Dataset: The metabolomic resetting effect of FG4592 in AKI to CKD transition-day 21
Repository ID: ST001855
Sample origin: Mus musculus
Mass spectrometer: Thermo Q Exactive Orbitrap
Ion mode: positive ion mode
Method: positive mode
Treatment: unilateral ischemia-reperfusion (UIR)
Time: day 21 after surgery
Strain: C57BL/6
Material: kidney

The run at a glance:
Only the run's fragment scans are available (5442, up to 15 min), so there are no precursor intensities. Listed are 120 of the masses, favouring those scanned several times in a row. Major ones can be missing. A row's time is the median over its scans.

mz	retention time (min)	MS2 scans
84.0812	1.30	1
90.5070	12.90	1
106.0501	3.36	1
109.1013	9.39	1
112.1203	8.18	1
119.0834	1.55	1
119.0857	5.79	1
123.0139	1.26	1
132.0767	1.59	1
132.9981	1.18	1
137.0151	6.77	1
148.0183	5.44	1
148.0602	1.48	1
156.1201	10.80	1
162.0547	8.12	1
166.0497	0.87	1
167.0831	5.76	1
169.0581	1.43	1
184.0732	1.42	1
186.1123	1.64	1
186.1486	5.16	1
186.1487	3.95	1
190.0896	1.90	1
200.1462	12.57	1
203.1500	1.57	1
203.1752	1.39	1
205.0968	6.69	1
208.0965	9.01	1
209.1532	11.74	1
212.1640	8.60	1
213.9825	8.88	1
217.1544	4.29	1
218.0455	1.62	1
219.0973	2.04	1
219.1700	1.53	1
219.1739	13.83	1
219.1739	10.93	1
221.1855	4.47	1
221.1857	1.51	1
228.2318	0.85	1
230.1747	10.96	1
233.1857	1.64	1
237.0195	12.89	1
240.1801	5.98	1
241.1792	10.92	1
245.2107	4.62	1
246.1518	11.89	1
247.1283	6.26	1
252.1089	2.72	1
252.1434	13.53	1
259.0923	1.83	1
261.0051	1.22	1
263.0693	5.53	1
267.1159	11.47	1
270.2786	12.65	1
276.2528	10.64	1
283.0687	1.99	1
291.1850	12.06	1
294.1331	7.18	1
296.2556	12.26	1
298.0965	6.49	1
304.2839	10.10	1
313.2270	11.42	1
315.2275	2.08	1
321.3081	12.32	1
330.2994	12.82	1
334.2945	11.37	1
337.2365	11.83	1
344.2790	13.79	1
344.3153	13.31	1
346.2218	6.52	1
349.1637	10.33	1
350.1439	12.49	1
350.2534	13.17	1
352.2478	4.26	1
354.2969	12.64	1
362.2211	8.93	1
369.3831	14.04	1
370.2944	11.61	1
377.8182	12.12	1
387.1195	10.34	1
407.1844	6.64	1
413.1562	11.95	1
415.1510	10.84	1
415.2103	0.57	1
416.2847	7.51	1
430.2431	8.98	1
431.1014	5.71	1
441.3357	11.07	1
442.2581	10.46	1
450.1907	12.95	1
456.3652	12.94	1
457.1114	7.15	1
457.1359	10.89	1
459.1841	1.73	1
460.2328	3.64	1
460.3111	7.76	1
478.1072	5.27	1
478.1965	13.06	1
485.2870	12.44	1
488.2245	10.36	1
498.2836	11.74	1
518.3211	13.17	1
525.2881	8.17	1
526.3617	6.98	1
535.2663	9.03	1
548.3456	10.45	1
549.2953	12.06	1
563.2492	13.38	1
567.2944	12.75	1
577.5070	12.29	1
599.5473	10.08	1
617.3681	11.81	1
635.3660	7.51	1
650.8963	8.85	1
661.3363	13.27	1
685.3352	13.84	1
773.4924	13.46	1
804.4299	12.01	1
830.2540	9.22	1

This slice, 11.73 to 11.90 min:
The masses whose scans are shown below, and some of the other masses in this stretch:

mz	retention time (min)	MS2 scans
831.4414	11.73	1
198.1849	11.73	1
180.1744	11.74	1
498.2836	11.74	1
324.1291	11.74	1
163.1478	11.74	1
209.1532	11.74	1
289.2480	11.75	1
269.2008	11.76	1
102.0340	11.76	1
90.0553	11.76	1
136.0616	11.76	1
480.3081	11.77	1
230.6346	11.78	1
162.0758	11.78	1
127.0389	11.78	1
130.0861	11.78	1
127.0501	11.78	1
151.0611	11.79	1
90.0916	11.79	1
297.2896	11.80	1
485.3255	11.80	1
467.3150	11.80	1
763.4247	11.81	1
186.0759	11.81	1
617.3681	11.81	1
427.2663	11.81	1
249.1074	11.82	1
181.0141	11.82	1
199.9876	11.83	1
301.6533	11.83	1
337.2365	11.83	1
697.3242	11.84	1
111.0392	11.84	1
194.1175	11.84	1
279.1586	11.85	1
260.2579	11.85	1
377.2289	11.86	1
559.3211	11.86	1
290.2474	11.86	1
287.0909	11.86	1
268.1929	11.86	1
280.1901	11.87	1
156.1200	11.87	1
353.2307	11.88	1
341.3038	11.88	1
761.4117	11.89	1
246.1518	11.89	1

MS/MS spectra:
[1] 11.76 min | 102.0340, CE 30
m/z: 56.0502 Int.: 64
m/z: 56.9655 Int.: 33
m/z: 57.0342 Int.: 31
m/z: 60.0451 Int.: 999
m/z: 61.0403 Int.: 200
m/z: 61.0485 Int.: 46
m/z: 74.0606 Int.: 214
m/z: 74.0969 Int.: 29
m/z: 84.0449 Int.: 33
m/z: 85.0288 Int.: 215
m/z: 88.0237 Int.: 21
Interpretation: Formula: undetermined. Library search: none. The spectrum may be mixed.

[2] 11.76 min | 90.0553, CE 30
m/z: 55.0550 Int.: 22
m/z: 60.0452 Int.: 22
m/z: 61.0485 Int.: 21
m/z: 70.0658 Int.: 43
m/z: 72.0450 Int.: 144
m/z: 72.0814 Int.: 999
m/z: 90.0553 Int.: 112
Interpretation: C3H8NO2+; most likely C3H7NO2 as [M+H]+. No structure assigned. Some main peaks are unassigned, so the spectrum may be mixed. The spectrum may be mixed.

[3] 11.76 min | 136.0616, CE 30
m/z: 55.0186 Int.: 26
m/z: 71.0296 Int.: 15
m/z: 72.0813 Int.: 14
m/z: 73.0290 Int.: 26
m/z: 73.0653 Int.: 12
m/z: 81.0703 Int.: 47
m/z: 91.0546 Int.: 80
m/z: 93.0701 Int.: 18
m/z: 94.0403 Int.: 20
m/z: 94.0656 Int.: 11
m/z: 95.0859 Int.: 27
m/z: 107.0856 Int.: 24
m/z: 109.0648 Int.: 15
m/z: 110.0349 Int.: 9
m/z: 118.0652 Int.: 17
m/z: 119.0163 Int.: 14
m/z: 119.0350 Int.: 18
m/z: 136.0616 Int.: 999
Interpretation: Best ion formula, uncertain: C5H6N5+.

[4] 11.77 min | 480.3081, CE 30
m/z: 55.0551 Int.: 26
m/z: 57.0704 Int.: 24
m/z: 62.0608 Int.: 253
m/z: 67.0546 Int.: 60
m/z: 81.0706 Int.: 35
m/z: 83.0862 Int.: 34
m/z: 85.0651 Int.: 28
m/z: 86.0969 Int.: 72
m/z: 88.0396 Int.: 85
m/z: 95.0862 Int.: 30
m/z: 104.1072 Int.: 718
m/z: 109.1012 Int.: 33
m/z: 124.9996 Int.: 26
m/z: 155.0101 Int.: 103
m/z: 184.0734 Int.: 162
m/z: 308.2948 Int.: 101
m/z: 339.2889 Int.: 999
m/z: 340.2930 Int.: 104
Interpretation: The ion is C23H47NO7P+. Confidence 1.00. Class: Glycerophospholipids.
Peaks: 308.2948: C20H38NO+; 184.0734: C5H15NO4P+; 155.0101: C3H8O5P+; 104.1072: C5H14NO+; 88.0396: C3H6NO2+; 86.0969: C5H12N+; 67.0546: C5H7+; 62.0608: C2H8NO+

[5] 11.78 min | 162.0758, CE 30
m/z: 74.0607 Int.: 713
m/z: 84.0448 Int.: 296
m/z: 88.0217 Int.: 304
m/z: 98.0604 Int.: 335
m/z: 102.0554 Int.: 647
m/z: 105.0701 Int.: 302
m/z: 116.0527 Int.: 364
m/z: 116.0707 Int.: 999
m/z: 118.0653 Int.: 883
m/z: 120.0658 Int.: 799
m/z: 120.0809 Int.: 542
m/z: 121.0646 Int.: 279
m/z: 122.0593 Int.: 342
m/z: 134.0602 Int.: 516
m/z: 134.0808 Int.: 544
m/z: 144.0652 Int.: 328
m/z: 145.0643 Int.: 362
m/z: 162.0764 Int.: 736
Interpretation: C6H12NO4+; most likely C6H11NO4 as [M+H]+. No structure assigned.

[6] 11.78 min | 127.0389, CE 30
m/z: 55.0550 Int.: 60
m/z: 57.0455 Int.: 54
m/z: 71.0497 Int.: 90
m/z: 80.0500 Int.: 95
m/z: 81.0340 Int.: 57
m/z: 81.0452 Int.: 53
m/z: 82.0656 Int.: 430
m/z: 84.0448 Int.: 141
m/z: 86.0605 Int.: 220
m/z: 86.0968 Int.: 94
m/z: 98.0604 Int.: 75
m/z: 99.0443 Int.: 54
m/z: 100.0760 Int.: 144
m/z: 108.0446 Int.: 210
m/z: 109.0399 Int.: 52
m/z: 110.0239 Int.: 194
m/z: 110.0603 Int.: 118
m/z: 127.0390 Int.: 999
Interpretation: Precursor loses CO to 99.0443, CH2O2 to 81.0340. By mass alone: 99.0443 C5H7O2+, 81.0452 C4H5N2+, 81.0340 C5H5O+, 71.0497 C4H7O+. Formula: undetermined. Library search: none.

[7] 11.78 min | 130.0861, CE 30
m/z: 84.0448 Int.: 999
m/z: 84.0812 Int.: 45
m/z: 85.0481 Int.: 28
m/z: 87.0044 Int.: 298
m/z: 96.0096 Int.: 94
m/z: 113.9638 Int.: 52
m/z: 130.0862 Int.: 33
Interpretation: C6H12NO2+; most likely C6H11NO2 as [M+H]+. No structure assigned. Confidence 0.82. The spectrum may be mixed.
Peaks: 130.0862: C6H12NO2+ (precursor); 84.0812: C5H10N+; 84.0448: C4H6NO+

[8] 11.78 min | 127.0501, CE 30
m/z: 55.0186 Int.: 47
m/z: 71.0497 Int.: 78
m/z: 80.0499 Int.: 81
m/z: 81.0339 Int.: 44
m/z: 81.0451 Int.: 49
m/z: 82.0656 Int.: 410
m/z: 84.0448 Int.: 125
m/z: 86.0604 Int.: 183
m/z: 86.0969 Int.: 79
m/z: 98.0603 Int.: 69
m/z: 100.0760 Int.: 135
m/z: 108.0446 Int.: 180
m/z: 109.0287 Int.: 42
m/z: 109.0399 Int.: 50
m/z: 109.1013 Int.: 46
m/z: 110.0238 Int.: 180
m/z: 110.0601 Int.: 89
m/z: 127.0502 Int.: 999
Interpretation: C5H7N2O2+; most likely C5H6N2O2 as [M+H]+. No structure assigned. The spectrum may be mixed.

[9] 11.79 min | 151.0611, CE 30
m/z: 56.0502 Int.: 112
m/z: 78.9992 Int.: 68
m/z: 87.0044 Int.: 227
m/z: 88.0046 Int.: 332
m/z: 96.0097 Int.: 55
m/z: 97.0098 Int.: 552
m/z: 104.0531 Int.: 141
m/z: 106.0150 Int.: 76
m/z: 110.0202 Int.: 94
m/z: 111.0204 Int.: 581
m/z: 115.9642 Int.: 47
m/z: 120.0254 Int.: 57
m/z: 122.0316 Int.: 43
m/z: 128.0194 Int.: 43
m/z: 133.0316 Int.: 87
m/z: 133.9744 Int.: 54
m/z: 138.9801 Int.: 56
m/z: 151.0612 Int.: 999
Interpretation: Best ion formula, uncertain: C5H12NO2S+. The selected precursor is its M+1 isotope peak.

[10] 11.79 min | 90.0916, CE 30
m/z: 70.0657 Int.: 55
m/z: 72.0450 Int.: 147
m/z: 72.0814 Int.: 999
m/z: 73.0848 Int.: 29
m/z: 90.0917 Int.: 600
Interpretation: Likely Dimethylethanolamine, CN(C)CCO (C4H11NO, [M+H]+). Confidence 0.76. Class: Organonitrogen compounds. The spectrum may be mixed.
Structure candidates for C4H11NO [M+H]+, most likely first: Dimethylethanolamine, CN(C)CCO (0.76); none of these (0.24)
Peaks: 90.0917: C4H12NO+ (precursor); 72.0814: C4H10N+

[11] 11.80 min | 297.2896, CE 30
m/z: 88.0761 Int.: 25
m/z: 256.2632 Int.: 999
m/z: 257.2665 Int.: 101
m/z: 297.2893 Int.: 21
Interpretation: Best ion formula, uncertain: C18H37N2O+. Confidence 0.77.
Peaks: 297.2893: C18H37N2O+ (precursor); 256.2632: C16H34NO+

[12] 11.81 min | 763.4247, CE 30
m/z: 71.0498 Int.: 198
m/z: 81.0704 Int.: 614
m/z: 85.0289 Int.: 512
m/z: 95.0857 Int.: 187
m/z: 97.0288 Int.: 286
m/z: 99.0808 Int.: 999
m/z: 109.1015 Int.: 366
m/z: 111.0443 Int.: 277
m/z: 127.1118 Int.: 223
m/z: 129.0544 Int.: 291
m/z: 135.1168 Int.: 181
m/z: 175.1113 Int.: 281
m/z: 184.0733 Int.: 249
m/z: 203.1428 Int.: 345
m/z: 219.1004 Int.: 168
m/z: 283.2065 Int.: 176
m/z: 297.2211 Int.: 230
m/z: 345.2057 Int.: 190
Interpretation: Best ion formula, uncertain: C41H63O13+. Confidence 0.76.
Peaks: 345.2057: C21H29O4+; 297.2211: C21H29O+; 283.2065: C20H27O+; 203.1428: C14H19O+; 175.1113: C12H15O+; 135.1168: C10H15+; 129.0544: C6H9O3+; 127.1118: C8H15O+; 111.0443: C6H7O2+; 109.1015: C8H13+; 99.0808: C6H11O+; 97.0288: C5H5O2+; 95.0857: C7H11+; 85.0289: C4H5O2+; 81.0704: C6H9+; 71.0498: C4H7O+

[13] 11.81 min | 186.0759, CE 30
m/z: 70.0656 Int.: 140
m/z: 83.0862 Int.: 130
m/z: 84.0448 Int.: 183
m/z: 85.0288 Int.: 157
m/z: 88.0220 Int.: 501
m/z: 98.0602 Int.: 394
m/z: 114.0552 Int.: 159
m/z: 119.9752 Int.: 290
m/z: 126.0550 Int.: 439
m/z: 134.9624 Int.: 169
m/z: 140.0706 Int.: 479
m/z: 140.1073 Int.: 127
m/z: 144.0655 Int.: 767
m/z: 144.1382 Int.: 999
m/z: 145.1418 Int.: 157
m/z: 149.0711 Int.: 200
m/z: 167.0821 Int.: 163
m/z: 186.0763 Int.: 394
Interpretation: Best ion formula, uncertain: C8H12NO4+. Confidence 0.75. The spectrum may be mixed.
Peaks: 186.0763: C8H12NO4+ (precursor); 144.0655: C6H10NO3+; 140.0706: C7H10NO2+; 126.0550: C6H8NO2+; 114.0552: C5H8NO2+; 98.0602: C5H8NO+; 85.0288: C4H5O2+; 84.0448: C4H6NO+; 83.0862: C6H11+; 70.0656: C4H8N+

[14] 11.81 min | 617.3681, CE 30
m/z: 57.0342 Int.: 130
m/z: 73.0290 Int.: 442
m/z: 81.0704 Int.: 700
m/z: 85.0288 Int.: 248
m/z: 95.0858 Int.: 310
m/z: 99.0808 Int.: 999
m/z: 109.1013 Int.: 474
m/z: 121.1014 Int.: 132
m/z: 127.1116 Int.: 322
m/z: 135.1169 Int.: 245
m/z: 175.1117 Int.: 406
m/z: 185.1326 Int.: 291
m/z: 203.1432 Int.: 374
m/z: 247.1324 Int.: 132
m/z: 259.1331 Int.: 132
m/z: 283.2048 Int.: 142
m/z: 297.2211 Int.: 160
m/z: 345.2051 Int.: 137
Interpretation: Best ion formula, uncertain: C35H53O9+. Confidence 0.63.
Peaks: 297.2211: C21H29O+; 259.1331: C16H19O3+; 203.1432: C14H19O+; 185.1326: C14H17+; 175.1117: C12H15O+; 135.1169: C10H15+; 127.1116: C8H15O+; 121.1014: C9H13+; 109.1013: C8H13+; 99.0808: C6H11O+; 95.0858: C7H11+; 85.0288: C4H5O2+; 81.0704: C6H9+; 73.0290: C3H5O2+; 57.0342: C3H5O+

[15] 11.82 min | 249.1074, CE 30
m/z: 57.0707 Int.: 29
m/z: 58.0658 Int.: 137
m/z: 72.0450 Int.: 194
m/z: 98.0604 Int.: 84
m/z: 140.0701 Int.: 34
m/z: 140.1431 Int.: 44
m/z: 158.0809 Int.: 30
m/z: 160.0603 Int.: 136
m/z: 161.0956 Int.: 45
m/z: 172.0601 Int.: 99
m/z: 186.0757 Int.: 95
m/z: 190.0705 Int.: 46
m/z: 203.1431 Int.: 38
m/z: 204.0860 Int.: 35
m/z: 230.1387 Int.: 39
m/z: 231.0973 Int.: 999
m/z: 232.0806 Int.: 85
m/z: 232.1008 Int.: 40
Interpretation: Precursor loses H2O to 231.0973. By mass alone: 98.0604 C5H8NO+, 72.0450 C3H6NO+. Formula: undetermined. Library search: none.

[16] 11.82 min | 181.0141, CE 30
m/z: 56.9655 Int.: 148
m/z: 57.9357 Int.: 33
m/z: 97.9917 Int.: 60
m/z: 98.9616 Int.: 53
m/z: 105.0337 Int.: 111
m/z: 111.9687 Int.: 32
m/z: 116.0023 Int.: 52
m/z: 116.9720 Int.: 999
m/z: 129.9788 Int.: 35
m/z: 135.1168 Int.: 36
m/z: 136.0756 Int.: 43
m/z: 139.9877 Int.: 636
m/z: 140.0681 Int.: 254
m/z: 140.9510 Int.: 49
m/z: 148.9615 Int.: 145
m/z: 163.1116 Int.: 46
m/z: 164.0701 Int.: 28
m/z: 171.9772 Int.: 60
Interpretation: Reads as inorganic or metal-containing ion. Confidence 0.80.

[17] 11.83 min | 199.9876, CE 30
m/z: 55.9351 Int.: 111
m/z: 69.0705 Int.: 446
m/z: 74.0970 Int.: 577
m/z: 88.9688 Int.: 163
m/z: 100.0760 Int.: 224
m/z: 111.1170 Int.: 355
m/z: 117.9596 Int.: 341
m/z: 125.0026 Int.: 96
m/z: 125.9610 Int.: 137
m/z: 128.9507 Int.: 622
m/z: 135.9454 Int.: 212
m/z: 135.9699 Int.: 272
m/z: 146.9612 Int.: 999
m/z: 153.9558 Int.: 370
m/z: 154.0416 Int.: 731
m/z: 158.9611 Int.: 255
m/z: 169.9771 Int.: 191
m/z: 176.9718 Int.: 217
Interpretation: Likely iron adduct ion: FeC5H8N2O3+. Confidence 0.96. The spectrum may be mixed.

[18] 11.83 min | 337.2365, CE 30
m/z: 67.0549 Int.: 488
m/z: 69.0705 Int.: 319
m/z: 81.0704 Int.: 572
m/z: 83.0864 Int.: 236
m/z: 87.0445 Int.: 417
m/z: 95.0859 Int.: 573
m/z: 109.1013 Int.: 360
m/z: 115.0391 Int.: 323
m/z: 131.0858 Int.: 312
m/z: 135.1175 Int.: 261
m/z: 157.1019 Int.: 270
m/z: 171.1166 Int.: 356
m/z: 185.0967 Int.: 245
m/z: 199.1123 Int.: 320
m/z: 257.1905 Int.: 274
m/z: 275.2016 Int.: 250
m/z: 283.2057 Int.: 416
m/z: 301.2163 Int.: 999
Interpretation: Likely dinoprost, CCCCCC(O)C=CC1C(O)CC(O)C1CC=CCCCC(=O)O or a close isomer (C20H34O5, [M+H-H2O]+). Confidence 0.81.
Structure candidates, most likely first: dinoprost, CCCCCC(O)C=CC1C(O)CC(O)C1CC=CCCCC(=O)O as [M+H-H2O]+ (0.46); PGB1, CCCCCC(O)C=CC1=C(CCCCCCC(=O)O)C(=O)CC1 as [M+H]+ (0.24); Prostaglandin F2-alpha 1,11-lactone, CCCCCC(O)C=CC1C2CC(O)C1CC=CCCCC(=O)O2 as [M+H]+ (0.05); 5-F2c-IsoP, CCCCCC=CCC1C(O)CC(O)C1C=CC(O)CCCC(=O)O as [M+H-H2O]+ (0.05); none of these (0.20)
Peaks: 301.2163: C20H29O2+; 283.2057: C20H27O+; 275.2016: C18H27O2+; 257.1905: C18H25O+; 185.0967: C13H13O+; 171.1166: C13H15+; 157.1019: C12H13+; 135.1175: C10H15+; 131.0858: C10H11+; 115.0391: C5H7O3+; 109.1013: C8H13+; 95.0859: C7H11+; 87.0445: C4H7O2+; 83.0864: C6H11+; 81.0704: C6H9+; 69.0705: C5H9+; 67.0549: C5H7+

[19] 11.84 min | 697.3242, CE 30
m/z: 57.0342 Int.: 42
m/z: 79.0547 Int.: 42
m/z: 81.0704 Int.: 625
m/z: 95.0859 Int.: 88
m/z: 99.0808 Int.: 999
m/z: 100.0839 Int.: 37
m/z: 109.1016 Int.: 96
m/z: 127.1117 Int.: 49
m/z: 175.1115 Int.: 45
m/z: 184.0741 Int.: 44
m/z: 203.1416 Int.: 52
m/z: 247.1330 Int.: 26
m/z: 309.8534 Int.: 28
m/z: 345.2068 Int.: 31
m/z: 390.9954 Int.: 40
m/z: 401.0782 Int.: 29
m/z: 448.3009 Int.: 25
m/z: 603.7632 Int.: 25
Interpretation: By mass alone: 109.1016 C8H13+, 99.0808 C6H11O+, 95.0859 C7H11+, 81.0704 C6H9+. Formula: undetermined. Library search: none.

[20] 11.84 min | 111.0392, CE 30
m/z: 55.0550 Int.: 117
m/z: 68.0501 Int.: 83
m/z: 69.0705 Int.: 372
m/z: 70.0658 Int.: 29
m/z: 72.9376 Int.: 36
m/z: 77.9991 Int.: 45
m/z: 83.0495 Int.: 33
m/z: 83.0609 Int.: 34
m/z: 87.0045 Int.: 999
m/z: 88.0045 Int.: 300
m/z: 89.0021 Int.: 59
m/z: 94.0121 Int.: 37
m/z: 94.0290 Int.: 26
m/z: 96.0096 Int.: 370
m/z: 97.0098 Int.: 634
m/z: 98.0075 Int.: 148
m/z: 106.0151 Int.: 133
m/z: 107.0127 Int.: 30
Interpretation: Formula: undetermined. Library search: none. The spectrum may be mixed.

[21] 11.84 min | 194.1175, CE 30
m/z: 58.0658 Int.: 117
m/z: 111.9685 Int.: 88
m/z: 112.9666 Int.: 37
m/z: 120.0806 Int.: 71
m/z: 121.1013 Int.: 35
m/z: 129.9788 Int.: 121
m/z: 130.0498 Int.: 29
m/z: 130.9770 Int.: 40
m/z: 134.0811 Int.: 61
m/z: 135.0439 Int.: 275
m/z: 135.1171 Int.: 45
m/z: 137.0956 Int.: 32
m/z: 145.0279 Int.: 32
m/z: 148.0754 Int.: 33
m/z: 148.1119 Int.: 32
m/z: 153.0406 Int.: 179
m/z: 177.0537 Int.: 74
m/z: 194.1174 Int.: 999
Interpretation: Best ion formula, uncertain: C11H16NO2+.

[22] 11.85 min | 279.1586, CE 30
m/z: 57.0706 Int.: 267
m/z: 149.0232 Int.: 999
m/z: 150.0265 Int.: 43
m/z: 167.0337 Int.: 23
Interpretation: Tentatively Dibutyl phthalate, CCCCOC(=O)c1ccccc1C(=O)OCCCC or a related isomer (C16H22O4, [M+H]+). Confidence 0.55. Class: Benzene and substituted derivatives.
Peaks: 149.0232: C8H5O3+; 57.0706: C4H9+

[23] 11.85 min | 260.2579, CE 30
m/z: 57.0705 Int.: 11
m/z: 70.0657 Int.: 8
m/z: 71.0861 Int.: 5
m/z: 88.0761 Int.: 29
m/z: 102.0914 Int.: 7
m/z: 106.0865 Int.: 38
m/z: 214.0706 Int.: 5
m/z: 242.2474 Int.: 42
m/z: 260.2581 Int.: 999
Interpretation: The ion is C15H34NO2+. Confidence 1.00. Class: Fatty Acyls.
Peaks: 260.2581: C15H34NO2+ (precursor); 71.0861: C5H11+; 57.0705: C4H9+

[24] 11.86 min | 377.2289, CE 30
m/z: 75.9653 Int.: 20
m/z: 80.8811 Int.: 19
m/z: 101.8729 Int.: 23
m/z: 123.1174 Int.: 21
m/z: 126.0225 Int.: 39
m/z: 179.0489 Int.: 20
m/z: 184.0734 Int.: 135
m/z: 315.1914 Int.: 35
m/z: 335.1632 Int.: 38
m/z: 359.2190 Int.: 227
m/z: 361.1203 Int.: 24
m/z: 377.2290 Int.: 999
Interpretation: Precursor loses H2O to 359.2190. By mass alone: 123.1174 C9H15+. Ranked ion formulas (unconfirmed): C20H34NaO5+, score 0.10. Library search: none.

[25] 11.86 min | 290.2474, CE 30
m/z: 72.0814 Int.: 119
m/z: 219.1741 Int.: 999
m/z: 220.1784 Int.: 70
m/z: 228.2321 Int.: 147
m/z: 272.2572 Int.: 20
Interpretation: C19H32NO+; most likely C19H31NO as [M+H]+. No structure assigned. Confidence 0.88. Class: Benzene and substituted derivatives.
Structure candidates for C19H31NO [M+H]+, most likely first: 2,6-ditert-butyl-4-(pyrrolidin-1-ylmethyl)phenol, CC(C)(C)c1cc(CN2CCCC2)cc(C(C)(C)C)c1O (0.22); none of these (0.78)
Peaks: 219.1741: C15H23O+; 72.0814: C4H10N+

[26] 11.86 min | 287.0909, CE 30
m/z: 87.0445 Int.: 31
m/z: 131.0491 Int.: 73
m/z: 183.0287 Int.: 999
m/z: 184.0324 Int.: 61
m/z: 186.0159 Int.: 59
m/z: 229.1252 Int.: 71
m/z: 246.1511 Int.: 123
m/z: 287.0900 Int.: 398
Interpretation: C16H15O5+; most likely C16H14O5 as [M+H]+. No structure assigned. A better scan would help confirm this. Confidence 0.92.
Peaks: 287.0900: C16H15O5+ (precursor); 183.0287: C8H7O5+; 131.0491: C9H7O+

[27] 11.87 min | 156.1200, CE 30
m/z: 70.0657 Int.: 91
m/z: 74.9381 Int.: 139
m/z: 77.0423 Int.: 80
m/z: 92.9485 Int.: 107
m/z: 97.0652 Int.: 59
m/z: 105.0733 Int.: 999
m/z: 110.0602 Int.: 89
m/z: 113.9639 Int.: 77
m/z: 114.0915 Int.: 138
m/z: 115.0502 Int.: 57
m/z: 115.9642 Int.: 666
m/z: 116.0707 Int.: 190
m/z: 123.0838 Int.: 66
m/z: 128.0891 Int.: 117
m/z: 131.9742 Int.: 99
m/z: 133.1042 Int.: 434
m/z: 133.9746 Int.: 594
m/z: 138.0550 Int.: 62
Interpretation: Formula: undetermined. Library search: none. The spectrum may be mixed.

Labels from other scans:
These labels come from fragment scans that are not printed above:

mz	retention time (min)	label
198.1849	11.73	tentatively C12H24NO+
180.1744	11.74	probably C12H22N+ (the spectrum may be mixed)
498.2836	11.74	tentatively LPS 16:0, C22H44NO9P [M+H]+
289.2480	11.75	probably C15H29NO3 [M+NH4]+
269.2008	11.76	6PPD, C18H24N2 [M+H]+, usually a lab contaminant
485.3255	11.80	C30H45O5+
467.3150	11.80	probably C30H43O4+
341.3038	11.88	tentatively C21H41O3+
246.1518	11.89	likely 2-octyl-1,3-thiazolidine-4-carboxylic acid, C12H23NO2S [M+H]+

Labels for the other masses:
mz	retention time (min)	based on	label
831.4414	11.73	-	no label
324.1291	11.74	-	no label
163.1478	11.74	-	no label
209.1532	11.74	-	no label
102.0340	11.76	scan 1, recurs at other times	no label (perhaps background, or a peak's tail)
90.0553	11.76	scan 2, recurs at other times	probably C3H7NO2 [M+H]+ (the spectrum may be mixed) (perhaps background, or a peak's tail)
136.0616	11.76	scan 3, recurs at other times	tentatively C5H6N5+ (perhaps background, or a peak's tail)
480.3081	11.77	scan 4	C23H47NO7P+
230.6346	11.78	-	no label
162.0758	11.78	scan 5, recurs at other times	probably C6H11NO4 [M+H]+ (perhaps background, or a peak's tail)
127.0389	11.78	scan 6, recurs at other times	no label (perhaps background, or a peak's tail)
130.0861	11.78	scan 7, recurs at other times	probably C6H11NO2 [M+H]+ (the spectrum may be mixed) (perhaps background, or a peak's tail)
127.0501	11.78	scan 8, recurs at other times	probably C5H6N2O2 [M+H]+ (the spectrum may be mixed) (perhaps background, or a peak's tail)
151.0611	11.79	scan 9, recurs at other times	perhaps an isotope peak of C5H12NO2S+ (perhaps background, or a peak's tail)
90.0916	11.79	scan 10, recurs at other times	likely Dimethylethanolamine, C4H11NO [M+H]+ (the spectrum may be mixed) (perhaps background, or a peak's tail)
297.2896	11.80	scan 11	tentatively C18H37N2O+
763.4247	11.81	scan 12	tentatively C41H63O13+
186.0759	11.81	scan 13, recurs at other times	tentatively C8H12NO4+ (the spectrum may be mixed) (perhaps background, or a peak's tail)
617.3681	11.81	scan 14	tentatively C35H53O9+
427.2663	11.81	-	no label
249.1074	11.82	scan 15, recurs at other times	no label (perhaps background, or a peak's tail)
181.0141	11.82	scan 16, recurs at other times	probably an inorganic or metal-containing ion (perhaps background, or a peak's tail)
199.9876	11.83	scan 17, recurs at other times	probably an iron adduct ion (perhaps background, or a peak's tail)
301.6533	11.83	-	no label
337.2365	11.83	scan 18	likely dinoprost or an isomer, C20H34O5 [M+H-H2O]+
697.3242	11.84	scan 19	no label
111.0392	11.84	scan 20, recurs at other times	no label (perhaps background, or a peak's tail)
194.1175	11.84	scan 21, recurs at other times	tentatively C11H16NO2+ (perhaps background, or a peak's tail)
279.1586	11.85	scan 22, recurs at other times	tentatively Dibutyl phthalate or an isomer, C16H22O4 [M+H]+, usually a lab contaminant (perhaps background, or a peak's tail)
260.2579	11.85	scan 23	C15H34NO2+
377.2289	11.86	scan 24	no label
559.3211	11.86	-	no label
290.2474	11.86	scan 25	probably C19H31NO [M+H]+
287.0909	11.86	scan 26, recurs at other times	probably C16H14O5 [M+H]+ (perhaps background, or a peak's tail)
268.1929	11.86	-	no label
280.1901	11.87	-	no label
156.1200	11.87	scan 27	no label
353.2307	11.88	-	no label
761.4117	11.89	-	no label